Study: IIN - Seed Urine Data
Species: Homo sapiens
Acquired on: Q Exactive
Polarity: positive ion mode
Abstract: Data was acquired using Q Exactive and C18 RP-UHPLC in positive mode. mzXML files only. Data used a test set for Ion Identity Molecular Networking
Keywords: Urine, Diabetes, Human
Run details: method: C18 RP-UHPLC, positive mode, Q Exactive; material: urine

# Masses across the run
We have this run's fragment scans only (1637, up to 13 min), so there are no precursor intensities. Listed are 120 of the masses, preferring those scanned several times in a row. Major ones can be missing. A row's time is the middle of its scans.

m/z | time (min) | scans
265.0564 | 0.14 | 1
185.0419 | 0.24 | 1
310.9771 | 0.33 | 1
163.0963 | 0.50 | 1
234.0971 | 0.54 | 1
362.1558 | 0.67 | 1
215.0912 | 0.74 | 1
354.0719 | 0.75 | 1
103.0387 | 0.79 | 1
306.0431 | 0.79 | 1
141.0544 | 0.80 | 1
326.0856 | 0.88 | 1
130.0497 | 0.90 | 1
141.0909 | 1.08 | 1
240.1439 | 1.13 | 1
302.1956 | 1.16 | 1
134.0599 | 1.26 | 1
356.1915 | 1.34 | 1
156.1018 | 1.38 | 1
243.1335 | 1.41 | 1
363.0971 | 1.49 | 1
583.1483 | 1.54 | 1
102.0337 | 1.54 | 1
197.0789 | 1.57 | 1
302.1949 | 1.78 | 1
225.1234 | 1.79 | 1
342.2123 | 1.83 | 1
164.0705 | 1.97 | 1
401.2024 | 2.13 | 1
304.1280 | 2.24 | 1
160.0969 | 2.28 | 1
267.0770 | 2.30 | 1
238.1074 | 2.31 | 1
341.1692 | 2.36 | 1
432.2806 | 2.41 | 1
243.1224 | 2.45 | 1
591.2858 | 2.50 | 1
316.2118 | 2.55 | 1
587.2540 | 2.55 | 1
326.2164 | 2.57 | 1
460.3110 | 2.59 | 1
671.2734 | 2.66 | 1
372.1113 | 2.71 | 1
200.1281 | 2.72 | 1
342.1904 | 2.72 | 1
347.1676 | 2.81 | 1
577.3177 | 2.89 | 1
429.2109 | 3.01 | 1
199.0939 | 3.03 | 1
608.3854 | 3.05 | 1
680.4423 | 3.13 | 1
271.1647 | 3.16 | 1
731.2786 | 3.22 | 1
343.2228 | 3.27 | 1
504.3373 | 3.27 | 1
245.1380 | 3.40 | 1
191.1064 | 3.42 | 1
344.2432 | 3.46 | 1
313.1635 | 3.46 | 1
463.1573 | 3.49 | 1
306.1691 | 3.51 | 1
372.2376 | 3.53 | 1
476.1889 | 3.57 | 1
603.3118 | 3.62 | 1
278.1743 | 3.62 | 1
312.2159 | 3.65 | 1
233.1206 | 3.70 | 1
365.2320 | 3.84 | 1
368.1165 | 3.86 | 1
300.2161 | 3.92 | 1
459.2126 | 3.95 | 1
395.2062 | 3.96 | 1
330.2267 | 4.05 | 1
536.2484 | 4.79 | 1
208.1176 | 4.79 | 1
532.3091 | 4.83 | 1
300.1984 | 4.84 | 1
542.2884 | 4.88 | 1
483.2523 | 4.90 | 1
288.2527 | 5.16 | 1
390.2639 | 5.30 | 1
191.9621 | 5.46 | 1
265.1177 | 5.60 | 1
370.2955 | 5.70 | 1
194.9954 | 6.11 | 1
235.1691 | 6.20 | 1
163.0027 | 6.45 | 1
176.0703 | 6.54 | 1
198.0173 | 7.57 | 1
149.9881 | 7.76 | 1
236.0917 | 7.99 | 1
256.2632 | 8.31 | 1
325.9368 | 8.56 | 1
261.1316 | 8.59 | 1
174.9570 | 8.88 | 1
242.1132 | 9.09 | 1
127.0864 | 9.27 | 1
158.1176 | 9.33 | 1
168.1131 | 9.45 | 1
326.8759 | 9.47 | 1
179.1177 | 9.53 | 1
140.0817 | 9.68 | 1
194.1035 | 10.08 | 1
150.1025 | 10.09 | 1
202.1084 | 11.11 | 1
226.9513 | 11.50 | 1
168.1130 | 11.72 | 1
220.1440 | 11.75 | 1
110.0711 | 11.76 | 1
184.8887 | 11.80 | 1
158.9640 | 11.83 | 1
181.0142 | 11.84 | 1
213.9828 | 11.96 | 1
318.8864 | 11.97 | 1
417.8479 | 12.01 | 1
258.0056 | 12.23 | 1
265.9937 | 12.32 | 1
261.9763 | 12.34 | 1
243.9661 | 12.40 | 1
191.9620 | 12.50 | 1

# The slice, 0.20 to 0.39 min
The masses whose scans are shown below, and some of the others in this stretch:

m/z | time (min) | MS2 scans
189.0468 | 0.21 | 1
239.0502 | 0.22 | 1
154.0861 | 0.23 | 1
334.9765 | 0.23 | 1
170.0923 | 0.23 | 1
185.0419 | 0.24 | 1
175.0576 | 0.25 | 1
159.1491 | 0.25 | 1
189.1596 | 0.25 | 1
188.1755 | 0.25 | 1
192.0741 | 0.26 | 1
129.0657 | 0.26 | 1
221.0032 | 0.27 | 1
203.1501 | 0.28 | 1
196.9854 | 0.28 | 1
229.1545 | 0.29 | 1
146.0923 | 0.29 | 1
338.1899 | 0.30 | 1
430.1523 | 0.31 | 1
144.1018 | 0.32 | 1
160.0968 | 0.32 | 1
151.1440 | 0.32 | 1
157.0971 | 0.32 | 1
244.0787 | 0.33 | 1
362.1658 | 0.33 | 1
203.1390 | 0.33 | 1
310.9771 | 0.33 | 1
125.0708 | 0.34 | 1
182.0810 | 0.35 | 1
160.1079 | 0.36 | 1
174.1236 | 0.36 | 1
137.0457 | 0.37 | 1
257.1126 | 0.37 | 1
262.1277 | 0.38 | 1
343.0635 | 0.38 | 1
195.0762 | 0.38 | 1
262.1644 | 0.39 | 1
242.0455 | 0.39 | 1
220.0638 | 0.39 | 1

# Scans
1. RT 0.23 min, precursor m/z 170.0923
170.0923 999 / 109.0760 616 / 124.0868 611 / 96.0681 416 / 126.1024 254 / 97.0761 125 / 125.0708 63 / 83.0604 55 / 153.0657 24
[M+H]+ of 3-methylhistidine (C7H11N3O2); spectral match. Cn1cncc1CC(N)C(=O)O The spectrum does not separate it from 1-Methyl-L-histidine (Cn1cnc(CC(N)C(=O)O)c1). Class: Organic acids and derivatives > Carboxylic acids and derivatives.
Peaks: 83.0604 C4H7N2+ (C3H5NO2 lost); 97.0761 C5H9N2+ (C2H3NO2 lost); 109.0760 C6H9N2+ (CH3NO2 lost); 124.0868 C6H10N3+ (CH2O2 lost); 125.0708 C6H9N2O+ (CH3NO lost); 126.1024 C6H12N3+ (CO2 lost); 153.0657 C7H9N2O2+ (NH3 lost); 170.0923 C7H12N3O2+ precursor

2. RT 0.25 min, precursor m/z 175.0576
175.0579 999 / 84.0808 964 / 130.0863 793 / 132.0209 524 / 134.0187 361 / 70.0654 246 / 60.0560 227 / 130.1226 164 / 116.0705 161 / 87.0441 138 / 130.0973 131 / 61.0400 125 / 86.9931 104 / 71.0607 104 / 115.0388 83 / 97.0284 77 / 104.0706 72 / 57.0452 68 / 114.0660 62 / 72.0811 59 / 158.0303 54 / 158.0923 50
Small ions: 114.0660 C4H8N3O+, 71.0607 C3H7N2+, 70.0654 C4H8N+, 57.0452 C2H5N2+. Possible markers: 70.0654 (proline immonium). Formula: undetermined. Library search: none.

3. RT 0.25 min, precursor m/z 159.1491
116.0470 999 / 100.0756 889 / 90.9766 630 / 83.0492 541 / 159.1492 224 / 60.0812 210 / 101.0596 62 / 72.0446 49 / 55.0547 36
Composition C8H19N2O+; not identified further.
Candidates for C8H19N2O [M]+, with the chance of each: 0.12 CC(CC(N)=O)C[N+](C)(C)C (in silico); 0.08 (5-amino-5-oxopentyl)-trimethylazanium, C[N+](C)(C)CCCCC(N)=O; 0.06 (5-amino-5-oxopentan-2-yl)-trimethylazanium, CC(CCC(N)=O)[N+](C)(C)C; 0.74 something else
Peaks: 60.0812 C3H10N+ (C5H9NO lost); 72.0446 C3H6NO+ (C5H13N lost); 83.0492 C5H7O+; 100.0756 C5H10NO+ (C3H9N lost); 159.1492 C8H19N2O+ precursor

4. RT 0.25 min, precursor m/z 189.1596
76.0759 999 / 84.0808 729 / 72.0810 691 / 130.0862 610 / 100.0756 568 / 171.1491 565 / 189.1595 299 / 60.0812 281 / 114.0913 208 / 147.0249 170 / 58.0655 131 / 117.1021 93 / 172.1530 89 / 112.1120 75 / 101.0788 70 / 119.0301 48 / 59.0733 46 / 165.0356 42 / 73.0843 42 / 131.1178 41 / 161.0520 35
Composition C9H21N2O2+; not identified further.
Peaks: 58.0655 C3H8N+; 60.0812 C3H10N+; 72.0810 C4H10N+; 76.0759 C3H10NO+; 84.0808 C5H10N+; 100.0756 C5H10NO+ (C4H11NO lost); 112.1120 C7H14N+ (C2H7NO2 lost); 114.0913 C6H12NO+ (C3H9NO lost); 117.1021 C5H13N2O+ (C4H8O lost); 130.0862 C6H12NO2+ (C3H9N lost); 131.1178 C6H15N2O+ (C3H6O lost); 171.1491 C9H19N2O+ (H2O lost); 189.1595 C9H21N2O2+ precursor

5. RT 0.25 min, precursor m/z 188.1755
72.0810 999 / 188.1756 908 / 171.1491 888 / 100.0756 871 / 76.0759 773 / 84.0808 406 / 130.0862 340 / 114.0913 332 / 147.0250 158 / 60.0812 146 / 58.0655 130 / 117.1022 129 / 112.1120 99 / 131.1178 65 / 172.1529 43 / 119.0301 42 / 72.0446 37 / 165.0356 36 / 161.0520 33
Composition C9H22N3O+; not identified further.
Candidates for C9H21N3O [M+H]+, with the chance of each: 0.27 N1-Acetylspermidine, CC(=O)NCCCNCCCCN; 0.04 N8-Acetylspermidine, CC(=O)NCCCCNCCCN; 0.69 something else
Peaks: 58.0655 C3H8N+; 60.0812 C3H10N+; 72.0810 C4H10N+; 76.0759 C3H10NO+; 84.0808 C5H10N+; 100.0756 C5H10NO+ (C4H12N2 lost); 112.1120 C7H14N+ (C2H8N2O lost); 114.0913 C6H12NO+ (C3H10N2 lost); 117.1022 C5H13N2O+ (C4H9N lost); 131.1178 C6H15N2O+ (C3H7N lost); 171.1491 C9H19N2O+ (NH3 lost); 188.1756 C9H22N3O+ precursor

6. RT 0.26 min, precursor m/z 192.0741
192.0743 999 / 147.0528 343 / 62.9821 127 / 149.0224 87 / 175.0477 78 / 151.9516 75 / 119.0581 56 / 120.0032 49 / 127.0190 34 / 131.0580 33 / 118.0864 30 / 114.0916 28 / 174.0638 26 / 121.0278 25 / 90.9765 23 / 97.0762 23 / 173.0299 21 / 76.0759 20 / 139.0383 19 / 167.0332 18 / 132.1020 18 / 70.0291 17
Appears at about the same time as scan 1, and together they fit one molecule, C7H11N3O2, as [M+H]+ there and [M+Na]+ here. That would make the ion C7H11N3NaO2+.
Candidates, with the chance of each: 0.17 1-Methyl-L-histidine, Cn1cnc(CC(N)C(=O)O)c1 as [M+Na]+; 0.08 3-methylhistidine, C[n+]1c[nH]cc1CC(N)C(=O)O as [M+Na]+; 0.75 something else
Peaks: 70.0291 C3H4NO+; 76.0759 C3H10NO+; 97.0762 C5H9N2+ (C2H2NNaO2 lost); 119.0581 C5H8N2Na+ (C2H3NO2 lost); 131.0580 C6H8N2Na+ (CH3NO2 lost); 147.0528 C6H8N2NaO+ (CH3NO lost); 174.0638 C7H9N3NaO+ (H2O lost); 175.0477 C7H8N2NaO2+ (NH3 lost); 192.0743 C7H11N3NaO2+ precursor

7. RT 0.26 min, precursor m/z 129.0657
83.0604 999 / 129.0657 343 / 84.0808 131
Ion C5H9N2O2+, likely [M+H]+ of C5H8N2O2; structure open. Class: Carboxylic acids and derivatives.
Candidates for C5H8N2O2 [M+H]+, with the chance of each: 0.10 1,2,5,6-tetrahydropyrimidine-6-carboxylic acid, O=C(O)C1CC=NCN1; 0.08 1,2,3,6-tetrahydropyrazine-2-carboxylic acid, O=C(O)C1CN=CCN1; 0.82 something else
Peaks: 83.0604 C4H7N2+ (CH2O2 lost); 129.0657 C5H9N2O2+ precursor

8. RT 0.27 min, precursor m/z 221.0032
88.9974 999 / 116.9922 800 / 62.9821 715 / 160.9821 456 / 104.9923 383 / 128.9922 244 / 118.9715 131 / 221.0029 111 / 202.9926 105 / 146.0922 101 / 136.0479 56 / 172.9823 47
Neutral losses: H2O to 202.9926, C2H4O2 to 160.9821. Formula: undetermined. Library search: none.

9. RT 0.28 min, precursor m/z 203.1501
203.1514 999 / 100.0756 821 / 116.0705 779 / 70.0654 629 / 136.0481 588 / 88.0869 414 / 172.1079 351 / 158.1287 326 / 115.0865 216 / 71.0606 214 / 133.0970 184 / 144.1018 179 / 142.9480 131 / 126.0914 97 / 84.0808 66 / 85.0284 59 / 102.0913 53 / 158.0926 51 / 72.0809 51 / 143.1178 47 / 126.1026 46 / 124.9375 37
Ion C8H19N4O2+, likely [M+H]+ of C8H18N4O2; structure open. Class: Carboxylic acids and derivatives.
Candidates for C8H18N4O2 [M+H]+, with the chance of each: 0.41 Symmetric dimethylarginine, CN=C(NC)NCCCC(N)C(=O)O; 0.59 something else
Peaks: 70.0654 C4H8N+; 71.0606 C3H7N2+; 72.0809 C4H10N+; 84.0808 C5H10N+; 85.0284 C4H5O2+; 88.0869 C3H10N3+; 100.0756 C5H10NO+; 102.0913 C5H12NO+; 115.0865 C5H11N2O+ (C3H8N2O lost); 116.0705 C5H10NO2+ (C3H9N3 lost); 126.0914 C7H12NO+ (CH7N3O lost); 126.1026 C6H12N3+ (C2H7NO2 lost); 133.0970 C5H13N2O2+ (C3H6N2 lost); 143.1178 C7H15N2O+ (CH4N2O lost); 144.1018 C7H14NO2+ (CH5N3 lost); 158.0926 C6H12N3O2+ (C2H7N lost); 158.1287 C7H16N3O+ (CH3NO lost); 172.1079 C7H14N3O2+ (CH5N lost); 203.1514 C8H19N4O2+ precursor

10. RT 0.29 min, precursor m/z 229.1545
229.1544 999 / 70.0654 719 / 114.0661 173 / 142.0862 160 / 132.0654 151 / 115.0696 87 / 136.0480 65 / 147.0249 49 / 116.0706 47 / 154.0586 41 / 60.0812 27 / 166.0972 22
Composition C11H21N2O3+; not identified further.
Candidates for C11H20N2O3 [M]+, with the chance of each: 0.10 Tmap, CC(C(=O)N1CCCC1C(=O)[O-])[N+](C)(C)C; 0.90 something else
Peaks: 70.0654 C4H8N+; 132.0654 C5H10NO3+ (C6H11N lost); 142.0862 C7H12NO2+ (C4H9NO lost); 229.1544 C11H21N2O3+ precursor

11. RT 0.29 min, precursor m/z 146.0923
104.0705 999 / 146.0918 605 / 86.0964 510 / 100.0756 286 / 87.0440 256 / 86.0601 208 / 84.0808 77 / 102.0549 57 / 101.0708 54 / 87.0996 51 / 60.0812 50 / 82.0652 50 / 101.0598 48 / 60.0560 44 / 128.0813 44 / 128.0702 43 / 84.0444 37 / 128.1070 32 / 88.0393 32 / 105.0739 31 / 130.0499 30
Elutes with scan 7, and together they fit one molecule, C5H8N2O2, as [M+H]+ there and [M+NH4]+ here. That would make the ion C5H12N3O2+.
Candidates for C5H11N3O2 [M+H]+, with the chance of each: 0.22 4-guanidinobutanoic acid, NC(N)=NCCCC(=O)O; 0.78 something else
Peaks: 60.0812 C3H10N+ (C2H2N2O2 lost); 86.0601 C4H8NO+ (CH4N2O lost); 87.0440 C4H7O2+ (CH5N3 lost); 101.0708 C4H9N2O+ (CH3NO lost); 102.0549 C4H8NO2+ (CH4N2 lost); 104.0705 C4H10NO2+ (CH2N2 lost); 128.0813 C5H10N3O+ (H2O lost); 146.0918 C5H12N3O2+ precursor

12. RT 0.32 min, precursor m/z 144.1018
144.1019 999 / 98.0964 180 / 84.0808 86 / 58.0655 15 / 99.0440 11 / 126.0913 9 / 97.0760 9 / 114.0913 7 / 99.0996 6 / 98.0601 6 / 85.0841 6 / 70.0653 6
Composition C7H14NO2+; not identified further.
Peaks: 58.0655 C3H8N+ (C4H6O2 lost); 84.0808 C5H10N+ (C2H4O2 lost); 98.0964 C6H12N+ (CH2O2 lost); 99.0440 C5H7O2+ (C2H7N lost); 126.0913 C7H12NO+ (H2O lost); 144.1019 C7H14NO2+ precursor

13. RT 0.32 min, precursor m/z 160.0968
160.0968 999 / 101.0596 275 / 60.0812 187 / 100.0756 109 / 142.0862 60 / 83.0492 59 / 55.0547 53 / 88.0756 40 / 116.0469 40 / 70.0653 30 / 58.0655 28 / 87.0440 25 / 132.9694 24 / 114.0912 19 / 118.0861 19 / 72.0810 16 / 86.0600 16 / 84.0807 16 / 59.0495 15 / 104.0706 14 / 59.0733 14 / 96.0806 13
Level 3: C7H13NO3 | [M+H]+ | C2:0 N-Acyl 5-aminovaleric acid or isomer | CC(=O)NCCCCC(=O)O. (Fatty Acyls).
Peaks: 55.0547 C4H7+; 58.0655 C3H8N+; 59.0495 C3H7O+; 60.0812 C3H10N+; 70.0653 C4H8N+ (C3H6O3 lost); 83.0492 C5H7O+ (C2H7NO2 lost); 86.0600 C4H8NO+ (C3H6O2 lost); 87.0440 C4H7O2+ (C3H7NO lost); 88.0756 C4H10NO+ (C3H4O2 lost); 96.0806 C6H10N+ (CH2O2 + H2O lost); 100.0756 C5H10NO+ (C2H4O2 lost); 101.0596 C5H9O2+ (C2H5NO lost); 104.0706 C4H10NO2+ (C3H4O lost); 114.0912 C6H12NO+ (CH2O2 lost); 142.0862 C7H12NO2+ (H2O lost); 160.0968 C7H14NO3+ precursor

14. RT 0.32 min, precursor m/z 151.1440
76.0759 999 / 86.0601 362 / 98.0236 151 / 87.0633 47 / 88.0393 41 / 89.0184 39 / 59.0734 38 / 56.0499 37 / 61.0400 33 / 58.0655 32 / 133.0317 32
Best ion formula, uncertain: C6H19N2O2+.
Peaks: 76.0759 C3H10NO+ (C3H9NO lost)

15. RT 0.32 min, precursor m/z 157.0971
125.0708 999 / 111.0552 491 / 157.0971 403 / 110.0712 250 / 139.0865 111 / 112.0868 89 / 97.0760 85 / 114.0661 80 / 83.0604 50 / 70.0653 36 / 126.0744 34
Ion C7H13N2O2+, likely [M+H]+ of C7H12N2O2; structure open.
Peaks: 83.0604 C4H7N2+ (C3H6O2 lost); 97.0760 C5H9N2+ (C2H4O2 lost); 111.0552 C5H7N2O+ (C2H6O lost); 125.0708 C6H9N2O+ (CH4O lost); 139.0865 C7H11N2O+ (H2O lost); 157.0971 C7H13N2O2+ precursor

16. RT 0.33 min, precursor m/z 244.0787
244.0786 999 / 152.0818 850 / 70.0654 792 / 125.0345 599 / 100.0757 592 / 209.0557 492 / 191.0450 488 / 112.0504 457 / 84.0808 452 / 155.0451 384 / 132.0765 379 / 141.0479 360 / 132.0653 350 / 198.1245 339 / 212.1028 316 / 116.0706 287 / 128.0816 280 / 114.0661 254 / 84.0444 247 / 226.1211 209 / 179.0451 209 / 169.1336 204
Composition C8H15NNaO6+; not identified further. A better scan would help confirm this.

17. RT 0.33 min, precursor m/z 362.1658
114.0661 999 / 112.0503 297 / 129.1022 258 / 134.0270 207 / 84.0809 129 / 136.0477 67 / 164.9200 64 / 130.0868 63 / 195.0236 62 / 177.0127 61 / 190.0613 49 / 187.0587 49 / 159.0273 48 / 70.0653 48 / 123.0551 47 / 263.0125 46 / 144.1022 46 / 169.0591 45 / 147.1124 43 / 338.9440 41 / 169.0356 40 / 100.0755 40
Small ions: 130.0868 C6H12NO2+, 129.1022 C6H13N2O+, 114.0661 C4H8N3O+, 112.0503 C4H6N3O+, 84.0809 C5H10N+. Formula: undetermined. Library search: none.

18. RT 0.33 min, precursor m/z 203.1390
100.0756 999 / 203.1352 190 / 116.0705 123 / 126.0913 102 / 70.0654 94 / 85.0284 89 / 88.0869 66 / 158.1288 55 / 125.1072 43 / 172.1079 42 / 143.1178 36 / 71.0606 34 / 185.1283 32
Composition C9H19N2O3+; not identified further.
Peaks: 70.0654 C4H8N+; 85.0284 C4H5O2+; 100.0756 C5H10NO+; 116.0705 C5H10NO2+ (C4H9NO lost); 125.1072 C7H13N2+ (C2H6O3 lost); 126.0913 C7H12NO+ (C2H7NO2 lost)

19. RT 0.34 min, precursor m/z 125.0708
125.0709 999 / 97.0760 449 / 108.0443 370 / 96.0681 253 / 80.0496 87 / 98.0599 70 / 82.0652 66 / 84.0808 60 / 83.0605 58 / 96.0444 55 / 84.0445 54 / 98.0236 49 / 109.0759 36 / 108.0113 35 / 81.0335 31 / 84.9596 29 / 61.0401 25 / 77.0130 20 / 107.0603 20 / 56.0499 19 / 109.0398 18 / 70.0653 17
Composition C6H9N2O+; not identified further.
Peaks: 56.0499 C3H6N+ (C3H3NO lost); 77.0130 C4HN2+; 80.0496 C5H6N+ (CH3NO lost); 81.0335 C5H5O+ (CH4N2 lost); 82.0652 C5H8N+ (HNCO lost); 83.0605 C4H7N2+ (C2H2O lost); 84.0445 C4H6NO+ (C2H3N lost); 96.0444 C5H6NO+ (CH3N lost); 97.0760 C5H9N2+ (CO lost); 98.0599 C5H8NO+ (HCN lost); 107.0603 C6H7N2+ (H2O lost); 108.0443 C6H6NO+ (NH3 lost); 109.0398 C5H5N2O+ (CH4 lost); 125.0709 C6H9N2O+ precursor

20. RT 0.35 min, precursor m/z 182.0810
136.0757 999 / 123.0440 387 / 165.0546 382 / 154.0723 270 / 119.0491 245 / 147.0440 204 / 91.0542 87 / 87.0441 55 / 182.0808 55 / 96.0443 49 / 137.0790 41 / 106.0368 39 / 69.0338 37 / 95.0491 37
Composition C9H12NO3+; not identified further. Class: Carboxylic acids and derivatives.
Peaks: 87.0441 C4H7O2+ (C5H5NO lost); 91.0542 C7H7+ (C2H5NO3 lost); 96.0443 C5H6NO+ (C4H6O2 lost); 119.0491 C8H7O+ (CH5NO2 lost); 123.0440 C7H7O2+ (C2H5NO lost); 136.0757 C8H10NO+ (CH2O2 lost); 147.0440 C9H7O2+ (H2O + NH3 lost); 165.0546 C9H9O3+ (NH3 lost); 182.0808 C9H12NO3+ precursor

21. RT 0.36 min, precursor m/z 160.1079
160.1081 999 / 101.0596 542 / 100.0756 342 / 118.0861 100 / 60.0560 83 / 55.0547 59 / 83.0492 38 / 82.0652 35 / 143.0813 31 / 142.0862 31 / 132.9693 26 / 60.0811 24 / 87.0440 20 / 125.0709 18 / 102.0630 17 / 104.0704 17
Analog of 4-guanidinobutanoic acid (NC(N)=NCCCC(=O)O); mass difference +14.0157, +CH2. Likely C6H13N3O2, observed as [M+H]+. The formula is firmer than the structure.
Peaks: 55.0547 C4H7+; 82.0652 C5H8N+ (CH6N2O2 lost); 83.0492 C5H7O+ (CH7N3O lost); 87.0440 C4H7O2+ (C2H7N3 lost); 100.0756 C5H10NO+ (CH4N2O lost); 101.0596 C5H9O2+ (CH5N3 lost); 104.0704 C4H10NO2+ (C2H4N2 lost); 118.0861 C5H12NO2+ (CH2N2 lost); 125.0709 C6H9N2O+ (H2O + NH3 lost); 143.0813 C6H11N2O2+ (NH3 lost); 160.1081 C6H14N3O2+ precursor

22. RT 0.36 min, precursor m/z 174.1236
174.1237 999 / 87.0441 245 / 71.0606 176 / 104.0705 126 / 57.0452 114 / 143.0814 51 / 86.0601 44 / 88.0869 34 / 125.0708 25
Ion C7H16N3O2+, likely [M+H]+ of C7H15N3O2; structure open. Class: Carboxylic acids and derivatives.
Candidates for C7H15N3O2 [M+H]+, with the chance of each: 0.21 CN=C(NC)NCCCC(=O)O (in silico); 0.79 something else
Peaks: 57.0452 C2H5N2+; 71.0606 C3H7N2+; 86.0601 C4H8NO+ (C3H8N2O lost); 87.0441 C4H7O2+ (C3H9N3 lost); 88.0869 C3H10N3+ (C4H6O2 lost); 104.0705 C4H10NO2+ (C3H6N2 lost); 125.0708 C6H9N2O+; 143.0814 C6H11N2O2+ (CH5N lost); 174.1237 C7H16N3O2+ precursor

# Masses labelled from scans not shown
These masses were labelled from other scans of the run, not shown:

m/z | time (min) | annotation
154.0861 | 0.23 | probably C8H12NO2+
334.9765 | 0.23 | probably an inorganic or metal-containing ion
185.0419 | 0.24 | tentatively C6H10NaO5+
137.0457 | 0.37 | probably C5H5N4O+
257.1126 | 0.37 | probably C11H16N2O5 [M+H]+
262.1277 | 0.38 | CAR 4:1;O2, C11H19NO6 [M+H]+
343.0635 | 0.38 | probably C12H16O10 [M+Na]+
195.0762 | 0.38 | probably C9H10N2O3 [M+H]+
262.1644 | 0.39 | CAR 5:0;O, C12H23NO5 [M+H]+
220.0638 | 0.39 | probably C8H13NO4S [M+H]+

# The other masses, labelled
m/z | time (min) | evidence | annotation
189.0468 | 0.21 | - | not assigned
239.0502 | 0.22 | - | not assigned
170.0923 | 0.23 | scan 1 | putatively 3-methylhistidine or an isomer, C7H11N3O2 [M+H]+
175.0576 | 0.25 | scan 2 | not assigned
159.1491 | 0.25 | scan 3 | C8H19N2O+
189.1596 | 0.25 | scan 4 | C9H21N2O2+
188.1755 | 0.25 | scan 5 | C9H22N3O+
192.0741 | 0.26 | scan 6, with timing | probably [M+Na]+ of the molecule that gives 170.0923 (putatively 3-methylhistidine or an isomer)
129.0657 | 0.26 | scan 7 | probably C5H8N2O2 [M+H]+
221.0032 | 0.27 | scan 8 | not assigned
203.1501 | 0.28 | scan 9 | probably C8H18N4O2 [M+H]+
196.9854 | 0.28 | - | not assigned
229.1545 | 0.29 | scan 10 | C11H21N2O3+
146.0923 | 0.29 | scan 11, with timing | probably [M+NH4]+ of the molecule that gives 129.0657 (C5H8N2O2)
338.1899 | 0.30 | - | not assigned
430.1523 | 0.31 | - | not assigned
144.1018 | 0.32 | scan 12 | C7H14NO2+
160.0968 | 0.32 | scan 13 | tentatively C2:0 N-Acyl 5-aminovaleric acid or an isomer, C7H13NO3 [M+H]+
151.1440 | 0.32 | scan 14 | tentatively C6H19N2O2+
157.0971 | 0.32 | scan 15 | probably C7H12N2O2 [M+H]+
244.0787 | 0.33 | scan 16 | probably C8H15NNaO6+
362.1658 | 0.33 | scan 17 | not assigned
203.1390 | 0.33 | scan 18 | C9H19N2O3+
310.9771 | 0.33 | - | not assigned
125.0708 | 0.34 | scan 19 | C6H9N2O+
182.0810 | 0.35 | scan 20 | C9H12NO3+
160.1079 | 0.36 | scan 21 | probably C6H13N3O2 [M+H]+
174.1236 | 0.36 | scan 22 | probably C7H15N3O2 [M+H]+
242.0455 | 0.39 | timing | probably [M+Na]+ of the molecule that gives 220.0638 (C8H13NO4S)

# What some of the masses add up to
- At 0.23 min, 2 masses probably come from one molecule, putatively 3-methylhistidine or an isomer (C7H11N3O2): 170.0923 [M+H]+ and 192.0741 [M+Na]+.
- At 0.26 min, 2 masses probably come from one molecule, C5H8N2O2: 129.0657 [M+H]+ and 146.0923 [M+NH4]+.
- At 0.39 min, 2 masses probably come from one molecule, C8H13NO4S: 220.0638 [M+H]+ and 242.0455 [M+Na]+.